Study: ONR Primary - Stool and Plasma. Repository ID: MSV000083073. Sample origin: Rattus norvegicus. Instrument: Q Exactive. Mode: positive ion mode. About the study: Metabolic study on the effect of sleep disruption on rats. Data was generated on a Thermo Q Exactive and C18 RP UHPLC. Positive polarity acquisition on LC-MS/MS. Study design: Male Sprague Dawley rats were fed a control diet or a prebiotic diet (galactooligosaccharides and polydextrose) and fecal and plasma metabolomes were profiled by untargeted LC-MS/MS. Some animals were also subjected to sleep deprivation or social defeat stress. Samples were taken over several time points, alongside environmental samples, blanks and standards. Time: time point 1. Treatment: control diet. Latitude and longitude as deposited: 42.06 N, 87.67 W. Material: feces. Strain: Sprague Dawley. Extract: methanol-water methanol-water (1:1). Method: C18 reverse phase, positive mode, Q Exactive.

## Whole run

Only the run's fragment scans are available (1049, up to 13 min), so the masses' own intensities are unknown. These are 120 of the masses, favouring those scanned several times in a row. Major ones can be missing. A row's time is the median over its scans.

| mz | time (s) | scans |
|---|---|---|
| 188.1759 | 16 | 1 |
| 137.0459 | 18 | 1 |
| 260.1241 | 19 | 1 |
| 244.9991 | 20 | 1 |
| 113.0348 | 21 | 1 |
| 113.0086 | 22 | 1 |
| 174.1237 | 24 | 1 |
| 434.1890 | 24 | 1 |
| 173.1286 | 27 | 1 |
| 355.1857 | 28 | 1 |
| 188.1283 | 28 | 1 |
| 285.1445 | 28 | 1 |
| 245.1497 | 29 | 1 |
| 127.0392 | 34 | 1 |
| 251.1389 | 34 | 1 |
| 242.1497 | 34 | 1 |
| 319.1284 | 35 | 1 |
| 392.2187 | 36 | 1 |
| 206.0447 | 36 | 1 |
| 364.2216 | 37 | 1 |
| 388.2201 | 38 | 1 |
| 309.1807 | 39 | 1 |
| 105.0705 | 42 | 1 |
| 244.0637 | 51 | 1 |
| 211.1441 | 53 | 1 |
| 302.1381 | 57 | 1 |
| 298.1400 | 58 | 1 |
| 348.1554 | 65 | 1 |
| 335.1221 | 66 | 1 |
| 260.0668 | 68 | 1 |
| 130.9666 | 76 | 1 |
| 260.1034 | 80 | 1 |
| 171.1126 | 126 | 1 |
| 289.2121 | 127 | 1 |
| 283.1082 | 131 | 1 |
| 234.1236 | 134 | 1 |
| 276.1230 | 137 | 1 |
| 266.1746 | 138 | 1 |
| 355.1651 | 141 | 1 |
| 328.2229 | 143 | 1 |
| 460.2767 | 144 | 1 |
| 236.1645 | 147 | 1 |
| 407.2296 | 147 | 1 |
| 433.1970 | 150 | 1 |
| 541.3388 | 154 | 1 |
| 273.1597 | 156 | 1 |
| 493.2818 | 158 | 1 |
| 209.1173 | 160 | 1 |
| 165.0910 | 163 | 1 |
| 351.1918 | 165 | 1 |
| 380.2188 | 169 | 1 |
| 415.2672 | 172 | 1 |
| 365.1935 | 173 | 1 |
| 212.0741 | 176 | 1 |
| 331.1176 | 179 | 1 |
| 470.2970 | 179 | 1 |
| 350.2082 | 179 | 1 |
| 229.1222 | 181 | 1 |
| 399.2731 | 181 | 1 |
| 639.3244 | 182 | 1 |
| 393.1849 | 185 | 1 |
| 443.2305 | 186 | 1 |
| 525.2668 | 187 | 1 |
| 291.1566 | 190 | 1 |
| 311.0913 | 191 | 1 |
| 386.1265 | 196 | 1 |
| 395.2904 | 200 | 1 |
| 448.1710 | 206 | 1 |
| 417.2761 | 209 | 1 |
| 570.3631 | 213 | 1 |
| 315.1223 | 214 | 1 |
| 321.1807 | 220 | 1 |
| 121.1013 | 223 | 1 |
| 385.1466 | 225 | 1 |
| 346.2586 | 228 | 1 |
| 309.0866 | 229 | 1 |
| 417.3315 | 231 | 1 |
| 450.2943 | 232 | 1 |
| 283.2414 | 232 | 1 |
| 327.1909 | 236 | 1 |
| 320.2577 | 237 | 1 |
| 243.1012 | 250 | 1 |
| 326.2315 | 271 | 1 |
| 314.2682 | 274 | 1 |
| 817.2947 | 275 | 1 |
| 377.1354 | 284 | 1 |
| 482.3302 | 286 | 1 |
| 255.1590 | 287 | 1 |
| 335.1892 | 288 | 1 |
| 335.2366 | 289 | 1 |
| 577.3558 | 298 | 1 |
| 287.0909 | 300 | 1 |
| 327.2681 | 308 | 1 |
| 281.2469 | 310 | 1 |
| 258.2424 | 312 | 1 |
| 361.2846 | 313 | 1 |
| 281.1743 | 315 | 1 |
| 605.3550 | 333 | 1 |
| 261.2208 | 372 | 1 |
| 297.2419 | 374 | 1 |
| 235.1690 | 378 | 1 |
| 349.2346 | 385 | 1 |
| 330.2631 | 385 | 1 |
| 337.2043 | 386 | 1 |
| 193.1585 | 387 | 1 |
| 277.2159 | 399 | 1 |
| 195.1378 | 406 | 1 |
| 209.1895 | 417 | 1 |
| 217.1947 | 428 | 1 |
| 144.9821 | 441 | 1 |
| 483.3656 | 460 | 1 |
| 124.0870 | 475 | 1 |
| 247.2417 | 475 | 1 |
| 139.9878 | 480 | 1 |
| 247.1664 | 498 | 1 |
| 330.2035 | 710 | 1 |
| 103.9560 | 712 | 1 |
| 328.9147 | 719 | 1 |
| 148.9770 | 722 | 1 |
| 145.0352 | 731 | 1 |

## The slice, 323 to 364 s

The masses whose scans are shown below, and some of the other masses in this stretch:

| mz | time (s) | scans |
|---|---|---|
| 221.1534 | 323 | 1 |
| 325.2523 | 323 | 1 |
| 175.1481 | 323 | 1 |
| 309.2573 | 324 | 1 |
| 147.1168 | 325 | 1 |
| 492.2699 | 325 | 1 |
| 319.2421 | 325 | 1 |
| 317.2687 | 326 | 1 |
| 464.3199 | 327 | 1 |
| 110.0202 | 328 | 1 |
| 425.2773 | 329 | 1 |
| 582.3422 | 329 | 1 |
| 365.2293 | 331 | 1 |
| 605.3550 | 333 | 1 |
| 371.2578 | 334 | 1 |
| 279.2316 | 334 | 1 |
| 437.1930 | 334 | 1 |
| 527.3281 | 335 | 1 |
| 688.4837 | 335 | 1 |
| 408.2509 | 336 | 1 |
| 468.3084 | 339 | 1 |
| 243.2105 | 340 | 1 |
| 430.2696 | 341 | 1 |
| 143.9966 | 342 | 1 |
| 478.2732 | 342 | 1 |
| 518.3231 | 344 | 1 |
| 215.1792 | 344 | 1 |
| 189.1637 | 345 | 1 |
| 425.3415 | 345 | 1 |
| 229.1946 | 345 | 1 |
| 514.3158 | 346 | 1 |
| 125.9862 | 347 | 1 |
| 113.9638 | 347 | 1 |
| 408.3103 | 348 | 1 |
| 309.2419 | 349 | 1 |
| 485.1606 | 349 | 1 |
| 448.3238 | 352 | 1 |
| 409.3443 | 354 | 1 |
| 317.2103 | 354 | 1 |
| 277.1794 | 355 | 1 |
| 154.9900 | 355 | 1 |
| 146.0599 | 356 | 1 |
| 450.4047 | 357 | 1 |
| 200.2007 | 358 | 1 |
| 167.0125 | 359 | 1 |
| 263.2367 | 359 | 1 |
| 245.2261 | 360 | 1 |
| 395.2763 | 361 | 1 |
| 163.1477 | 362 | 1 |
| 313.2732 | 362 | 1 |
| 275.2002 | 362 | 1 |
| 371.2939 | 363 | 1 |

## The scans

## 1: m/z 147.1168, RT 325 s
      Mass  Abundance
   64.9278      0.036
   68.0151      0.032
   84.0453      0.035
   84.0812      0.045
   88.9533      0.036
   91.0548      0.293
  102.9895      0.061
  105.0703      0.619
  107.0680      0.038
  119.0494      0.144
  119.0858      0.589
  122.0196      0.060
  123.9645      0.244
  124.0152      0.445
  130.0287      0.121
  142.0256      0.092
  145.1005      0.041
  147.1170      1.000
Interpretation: Precursor loses C2H4 to 119.0858, C3H6 to 105.0703, C4H8 to 91.0548. The ion is C11H15+. A better scan would help confirm this. (p = 0.98)

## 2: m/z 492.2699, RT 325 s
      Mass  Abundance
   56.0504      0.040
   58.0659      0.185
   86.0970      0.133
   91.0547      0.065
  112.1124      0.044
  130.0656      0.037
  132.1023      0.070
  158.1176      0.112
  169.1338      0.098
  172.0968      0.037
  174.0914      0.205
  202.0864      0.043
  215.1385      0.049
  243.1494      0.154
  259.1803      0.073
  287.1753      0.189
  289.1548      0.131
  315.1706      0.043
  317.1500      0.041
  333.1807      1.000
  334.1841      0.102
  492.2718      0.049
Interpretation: Best ion formula, uncertain: C25H38N3O7+. (p = 0.52)

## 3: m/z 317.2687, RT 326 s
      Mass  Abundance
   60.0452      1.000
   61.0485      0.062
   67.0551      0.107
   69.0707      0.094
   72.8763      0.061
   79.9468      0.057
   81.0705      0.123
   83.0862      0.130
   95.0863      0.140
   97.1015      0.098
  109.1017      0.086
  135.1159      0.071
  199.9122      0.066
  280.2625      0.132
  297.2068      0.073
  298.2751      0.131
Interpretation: Peaks explained: 95.0863 C7H11+, 83.0862 C6H11+. C18H37O4+; most likely C18H36O4 as [M+H]+. No structure assigned. Some main peaks are unassigned, so the spectrum may be mixed.

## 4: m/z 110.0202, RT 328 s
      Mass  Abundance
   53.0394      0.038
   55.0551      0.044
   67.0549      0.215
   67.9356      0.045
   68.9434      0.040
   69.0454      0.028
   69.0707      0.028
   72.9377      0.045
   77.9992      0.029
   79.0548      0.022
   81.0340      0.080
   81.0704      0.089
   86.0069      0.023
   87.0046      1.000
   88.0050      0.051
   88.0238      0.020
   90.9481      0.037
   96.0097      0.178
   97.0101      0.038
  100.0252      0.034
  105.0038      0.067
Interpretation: Likely inorganic or metal-containing ion. A better scan would help confirm this. (p = 0.89)

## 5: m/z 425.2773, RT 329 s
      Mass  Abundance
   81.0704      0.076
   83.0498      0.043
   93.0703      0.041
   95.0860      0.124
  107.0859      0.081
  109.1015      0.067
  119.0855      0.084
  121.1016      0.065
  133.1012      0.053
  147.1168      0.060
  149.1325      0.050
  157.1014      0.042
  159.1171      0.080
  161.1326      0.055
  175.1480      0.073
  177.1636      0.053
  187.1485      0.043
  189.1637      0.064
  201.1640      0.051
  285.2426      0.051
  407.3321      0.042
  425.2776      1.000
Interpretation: Fragments with one fitting formula: 159.1171 C12H15+, 119.0855 C9H11+, 107.0859 C8H11+, 95.0860 C7H11+, 81.0704 C6H9+. No formula scored well. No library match.

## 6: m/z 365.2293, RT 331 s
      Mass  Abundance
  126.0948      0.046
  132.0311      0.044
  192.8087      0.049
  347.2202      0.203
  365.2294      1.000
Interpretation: Precursor loses H2O to 347.2202. Best ion formula, uncertain: C19H34NaO5+. Another ion of the same compound would help confirm this. (p = 0.75)

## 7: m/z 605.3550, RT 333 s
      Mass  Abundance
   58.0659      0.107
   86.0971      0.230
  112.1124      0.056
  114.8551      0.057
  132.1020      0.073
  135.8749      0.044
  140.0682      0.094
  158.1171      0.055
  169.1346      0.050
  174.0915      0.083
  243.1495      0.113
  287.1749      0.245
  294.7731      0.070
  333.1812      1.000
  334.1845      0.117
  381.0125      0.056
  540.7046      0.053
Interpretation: Fragments with one fitting formula: 132.1020 C6H14NO2+, 112.1124 C7H14N+, 86.0971 C5H12N+. Often a marker: 86.0971 (leucine or isoleucine immonium); isomers are possible. No formula scored well. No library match.

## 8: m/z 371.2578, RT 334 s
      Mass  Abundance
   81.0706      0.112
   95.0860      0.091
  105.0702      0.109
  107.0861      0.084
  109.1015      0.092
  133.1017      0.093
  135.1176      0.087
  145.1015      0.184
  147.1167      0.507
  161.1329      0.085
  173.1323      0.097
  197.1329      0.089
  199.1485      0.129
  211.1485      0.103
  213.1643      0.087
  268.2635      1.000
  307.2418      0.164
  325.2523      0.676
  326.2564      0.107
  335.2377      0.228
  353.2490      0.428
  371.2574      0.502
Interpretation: Precursor loses H2O to 353.2490, 2 H2O to 335.2377, CH2O2 to 325.2523, CH2O2 + H2O to 307.2418. The ion is C24H35O3+. (p = 1.00). Likely class: Steroids and steroid derivatives.
Ranked candidates for C24H36O4 [M+H-H2O]+:
- 3,12-Diketocholanic acid, CC(CCC(=O)O)C1CCC2C3CCC4CC(=O)CCC4(C)C3CC(=O)C12C: 0.42
- other: 0.58

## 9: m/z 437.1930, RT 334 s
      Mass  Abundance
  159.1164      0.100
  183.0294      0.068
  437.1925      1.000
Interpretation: [M+Na]+ of C24H30O6; best candidate, uncertain: Eplerenone, COC(=O)C1CC2=CC(=O)CCC2(C)C23OC2CC2(C)C(CCC24CCC(=O)O4)C13. A better scan would help confirm this. (p = 0.53).
Ranked candidates for C24H30O6 [M+Na]+:
- Eplerenone, COC(=O)C1CC2=CC(=O)CCC2(C)C23OC2CC2(C)C(CCC24CCC(=O)O4)C13: 0.53
- other: 0.47

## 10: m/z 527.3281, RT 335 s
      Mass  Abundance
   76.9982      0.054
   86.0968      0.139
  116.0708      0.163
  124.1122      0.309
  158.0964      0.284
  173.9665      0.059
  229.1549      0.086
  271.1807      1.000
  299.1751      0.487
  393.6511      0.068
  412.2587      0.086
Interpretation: Fragments with one fitting formula: 158.0964 C11H12N+, 124.1122 C8H14N+, 116.0708 C5H10NO2+, 86.0968 C5H12N+. No formula scored well. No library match.

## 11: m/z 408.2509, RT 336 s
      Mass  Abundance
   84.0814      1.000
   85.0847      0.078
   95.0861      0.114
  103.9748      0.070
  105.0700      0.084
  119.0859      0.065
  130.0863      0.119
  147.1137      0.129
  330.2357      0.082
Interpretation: Best ion formula, uncertain: C21H39KNO4+. Another ion of the same compound would help confirm this. (p = 0.51)

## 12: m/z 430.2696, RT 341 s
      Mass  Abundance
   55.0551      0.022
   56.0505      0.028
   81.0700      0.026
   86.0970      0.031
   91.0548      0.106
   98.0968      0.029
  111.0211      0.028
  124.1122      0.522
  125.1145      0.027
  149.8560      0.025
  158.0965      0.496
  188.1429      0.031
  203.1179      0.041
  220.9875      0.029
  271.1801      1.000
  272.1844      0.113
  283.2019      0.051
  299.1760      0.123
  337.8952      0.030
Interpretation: Tentative formulas, best first: C24H36N3O4+, score 0.80. If right, neutral C24H35N3O4, [M+H]+. Under C24H36N3O4+: fragments: 299.1760 C18H23N2O2+, 271.1801 C17H23N2O+, 158.0965 C11H12N+, 124.1122 C8H14N+. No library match.

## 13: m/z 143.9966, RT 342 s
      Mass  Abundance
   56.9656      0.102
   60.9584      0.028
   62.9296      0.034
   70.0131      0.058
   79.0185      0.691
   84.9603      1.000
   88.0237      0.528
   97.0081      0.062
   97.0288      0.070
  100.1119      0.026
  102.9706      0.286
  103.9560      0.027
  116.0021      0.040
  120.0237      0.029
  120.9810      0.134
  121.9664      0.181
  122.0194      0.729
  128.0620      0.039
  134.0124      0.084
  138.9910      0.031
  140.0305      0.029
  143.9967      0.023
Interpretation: Fragments with one fitting formula: 97.0288 C5H5O2+, 79.0185 C5H3O+. No formula scored well. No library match.

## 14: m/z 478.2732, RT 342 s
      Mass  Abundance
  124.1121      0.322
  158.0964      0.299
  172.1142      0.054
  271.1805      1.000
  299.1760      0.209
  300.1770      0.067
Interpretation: Fragments with one fitting formula: 158.0964 C11H12N+, 124.1121 C8H14N+. Tentative formulas, best first: C25H40N3O4S+, score 0.23. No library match.

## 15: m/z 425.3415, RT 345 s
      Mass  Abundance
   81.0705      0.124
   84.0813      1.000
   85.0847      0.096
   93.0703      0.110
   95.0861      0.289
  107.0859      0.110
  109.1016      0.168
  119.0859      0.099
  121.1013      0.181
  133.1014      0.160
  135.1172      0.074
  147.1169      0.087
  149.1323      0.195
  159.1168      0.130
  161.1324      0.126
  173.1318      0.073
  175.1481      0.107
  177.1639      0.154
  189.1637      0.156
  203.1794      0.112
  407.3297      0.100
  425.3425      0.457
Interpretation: Fragments with one fitting formula: 149.1323 C11H17+, 121.1013 C9H13+, 109.1016 C8H13+, 95.0861 C7H11+, 84.0813 C5H10N+. Often a marker: 84.0813 (lysine or pipecolate immonium); isomers are possible. No formula scored well. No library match.

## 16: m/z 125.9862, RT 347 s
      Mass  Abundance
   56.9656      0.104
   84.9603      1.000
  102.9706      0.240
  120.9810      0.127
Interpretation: Likely calcium adduct ion: CaC3H4NO2+. (p = 0.65)

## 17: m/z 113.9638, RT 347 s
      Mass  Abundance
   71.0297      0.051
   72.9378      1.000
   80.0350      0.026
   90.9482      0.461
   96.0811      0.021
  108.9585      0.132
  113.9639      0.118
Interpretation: Likely iron adduct ion: FeC2H4NO+. (p = 0.97)

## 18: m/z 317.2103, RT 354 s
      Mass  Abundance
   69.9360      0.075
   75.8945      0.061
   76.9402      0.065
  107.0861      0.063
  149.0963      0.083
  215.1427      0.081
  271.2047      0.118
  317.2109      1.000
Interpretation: Precursor loses CH2O2 to 271.2047. The ion is C20H29O3+.

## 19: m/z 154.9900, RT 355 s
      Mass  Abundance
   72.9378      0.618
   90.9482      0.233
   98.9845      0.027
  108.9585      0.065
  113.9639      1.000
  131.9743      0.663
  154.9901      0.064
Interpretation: Likely inorganic or metal-containing ion. (p = 0.80)

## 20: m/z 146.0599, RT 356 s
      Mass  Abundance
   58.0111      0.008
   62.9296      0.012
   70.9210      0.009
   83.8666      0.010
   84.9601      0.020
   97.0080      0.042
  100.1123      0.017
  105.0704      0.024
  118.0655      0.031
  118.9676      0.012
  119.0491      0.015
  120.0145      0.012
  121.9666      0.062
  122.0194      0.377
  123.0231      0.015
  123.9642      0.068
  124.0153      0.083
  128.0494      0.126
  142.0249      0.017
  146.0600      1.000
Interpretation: Precursor loses H2O to 128.0494. Best ion formula, uncertain: C9H8NO+.

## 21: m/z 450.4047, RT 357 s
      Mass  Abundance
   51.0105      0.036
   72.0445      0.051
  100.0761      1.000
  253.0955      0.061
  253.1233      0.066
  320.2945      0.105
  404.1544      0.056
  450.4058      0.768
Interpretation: C27H52N3O2+; most likely C27H51N3O2 as [M+H]+. No structure assigned. (p = 0.85).
Ranked candidates for C27H51N3O2 [M+H]+:
- CCCCCC=CCC=CCCCCCCCC(=O)NCCCCNCCCNC(C)=O (in silico): 0.14
- other: 0.86

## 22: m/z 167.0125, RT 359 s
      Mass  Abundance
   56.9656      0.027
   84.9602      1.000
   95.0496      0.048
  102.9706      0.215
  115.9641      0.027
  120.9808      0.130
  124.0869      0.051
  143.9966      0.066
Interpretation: Likely calcium adduct ion: CaC5H7N2O2+. (p = 0.89)

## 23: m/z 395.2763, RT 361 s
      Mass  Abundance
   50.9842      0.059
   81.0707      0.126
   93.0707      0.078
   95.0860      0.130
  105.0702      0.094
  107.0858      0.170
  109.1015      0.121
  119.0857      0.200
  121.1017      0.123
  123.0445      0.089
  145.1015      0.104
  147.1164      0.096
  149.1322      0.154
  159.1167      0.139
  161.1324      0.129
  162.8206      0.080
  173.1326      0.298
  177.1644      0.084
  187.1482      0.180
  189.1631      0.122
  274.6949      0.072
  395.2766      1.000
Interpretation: Best ion formula, uncertain: C21H40NaO5+. Another ion of the same compound would help confirm this. (p = 0.64)

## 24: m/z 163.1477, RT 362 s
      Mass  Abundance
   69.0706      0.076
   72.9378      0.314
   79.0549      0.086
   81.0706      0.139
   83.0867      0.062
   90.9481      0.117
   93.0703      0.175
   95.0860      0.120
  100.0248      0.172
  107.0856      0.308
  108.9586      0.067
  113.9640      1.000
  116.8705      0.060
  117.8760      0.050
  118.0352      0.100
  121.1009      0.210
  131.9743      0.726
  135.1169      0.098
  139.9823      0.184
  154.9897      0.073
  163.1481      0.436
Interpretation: Precursor loses C3H6 to 121.1009, C4H8 to 107.0856, C5H8 to 95.0860. Best ion formula, uncertain: C12H19+. Possibly formed in the source. Some main peaks are unassigned, so the spectrum may be mixed.

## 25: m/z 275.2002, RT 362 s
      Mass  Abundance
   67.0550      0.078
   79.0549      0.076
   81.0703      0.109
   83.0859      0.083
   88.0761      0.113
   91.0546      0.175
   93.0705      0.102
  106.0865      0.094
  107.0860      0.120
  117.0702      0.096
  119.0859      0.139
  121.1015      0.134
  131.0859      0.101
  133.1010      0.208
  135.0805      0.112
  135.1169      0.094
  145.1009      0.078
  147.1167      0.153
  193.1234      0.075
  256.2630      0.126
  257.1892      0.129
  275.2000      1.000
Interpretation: Precursor loses H2O to 257.1892. Fragments with one fitting formula: 147.1167 C11H15+, 133.1010 C10H13+, 121.1015 C9H13+, 119.0859 C9H11+, 91.0546 C7H7+. Often a marker: 91.0546 (benzyl or tropylium); isomers are possible. No formula scored well. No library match.

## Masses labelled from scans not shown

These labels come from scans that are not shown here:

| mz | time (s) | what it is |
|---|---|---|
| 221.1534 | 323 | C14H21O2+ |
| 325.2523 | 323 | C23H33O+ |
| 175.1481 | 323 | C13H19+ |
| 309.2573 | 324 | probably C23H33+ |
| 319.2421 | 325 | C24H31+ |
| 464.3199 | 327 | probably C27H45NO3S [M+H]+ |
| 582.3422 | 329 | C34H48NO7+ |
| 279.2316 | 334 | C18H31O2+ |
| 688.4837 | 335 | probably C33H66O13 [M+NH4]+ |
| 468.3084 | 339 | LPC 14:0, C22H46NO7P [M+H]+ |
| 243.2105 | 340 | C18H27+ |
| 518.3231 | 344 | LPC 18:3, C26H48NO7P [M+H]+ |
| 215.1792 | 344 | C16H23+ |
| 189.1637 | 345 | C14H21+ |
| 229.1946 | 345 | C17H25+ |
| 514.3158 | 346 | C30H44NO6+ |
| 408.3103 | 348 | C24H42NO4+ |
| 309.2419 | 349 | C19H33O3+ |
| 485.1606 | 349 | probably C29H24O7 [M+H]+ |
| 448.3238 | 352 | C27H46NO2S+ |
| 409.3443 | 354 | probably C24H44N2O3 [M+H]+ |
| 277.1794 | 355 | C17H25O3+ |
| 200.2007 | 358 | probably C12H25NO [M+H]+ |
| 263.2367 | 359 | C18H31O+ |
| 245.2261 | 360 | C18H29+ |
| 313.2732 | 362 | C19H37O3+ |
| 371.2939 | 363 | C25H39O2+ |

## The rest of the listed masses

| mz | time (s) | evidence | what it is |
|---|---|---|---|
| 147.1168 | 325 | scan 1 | probably C11H15+ |
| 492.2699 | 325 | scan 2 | tentatively C25H38N3O7+ |
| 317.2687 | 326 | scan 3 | probably C18H36O4 [M+H]+ (the spectrum may be mixed) |
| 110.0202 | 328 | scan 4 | probably an inorganic or metal-containing ion |
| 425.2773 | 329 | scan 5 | unlabelled |
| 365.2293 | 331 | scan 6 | tentatively C19H34NaO5+ |
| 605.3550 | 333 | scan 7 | unlabelled |
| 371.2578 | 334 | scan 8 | C24H35O3+ |
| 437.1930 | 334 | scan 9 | tentatively Eplerenone, C24H30O6 [M+Na]+ |
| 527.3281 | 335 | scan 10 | unlabelled |
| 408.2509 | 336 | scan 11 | tentatively C21H39KNO4+ |
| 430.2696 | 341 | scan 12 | unlabelled |
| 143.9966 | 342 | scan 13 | unlabelled |
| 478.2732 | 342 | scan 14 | unlabelled |
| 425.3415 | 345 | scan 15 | unlabelled |
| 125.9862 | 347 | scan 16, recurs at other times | probably a calcium adduct ion (perhaps background, or a peak's tail) |
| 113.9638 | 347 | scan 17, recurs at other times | probably an iron adduct ion (perhaps background, or a peak's tail) |
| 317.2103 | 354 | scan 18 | probably C20H29O3+ |
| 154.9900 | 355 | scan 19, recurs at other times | probably an inorganic or metal-containing ion (perhaps background, or a peak's tail) |
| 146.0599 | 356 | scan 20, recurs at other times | tentatively C9H8NO+ (perhaps background, or a peak's tail) |
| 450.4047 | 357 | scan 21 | probably C27H51N3O2 [M+H]+ |
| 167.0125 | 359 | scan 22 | probably a calcium adduct ion |
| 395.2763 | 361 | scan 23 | tentatively C21H40NaO5+ |
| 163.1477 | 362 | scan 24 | tentatively C12H19+ (the spectrum may be mixed) |
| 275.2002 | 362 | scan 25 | unlabelled |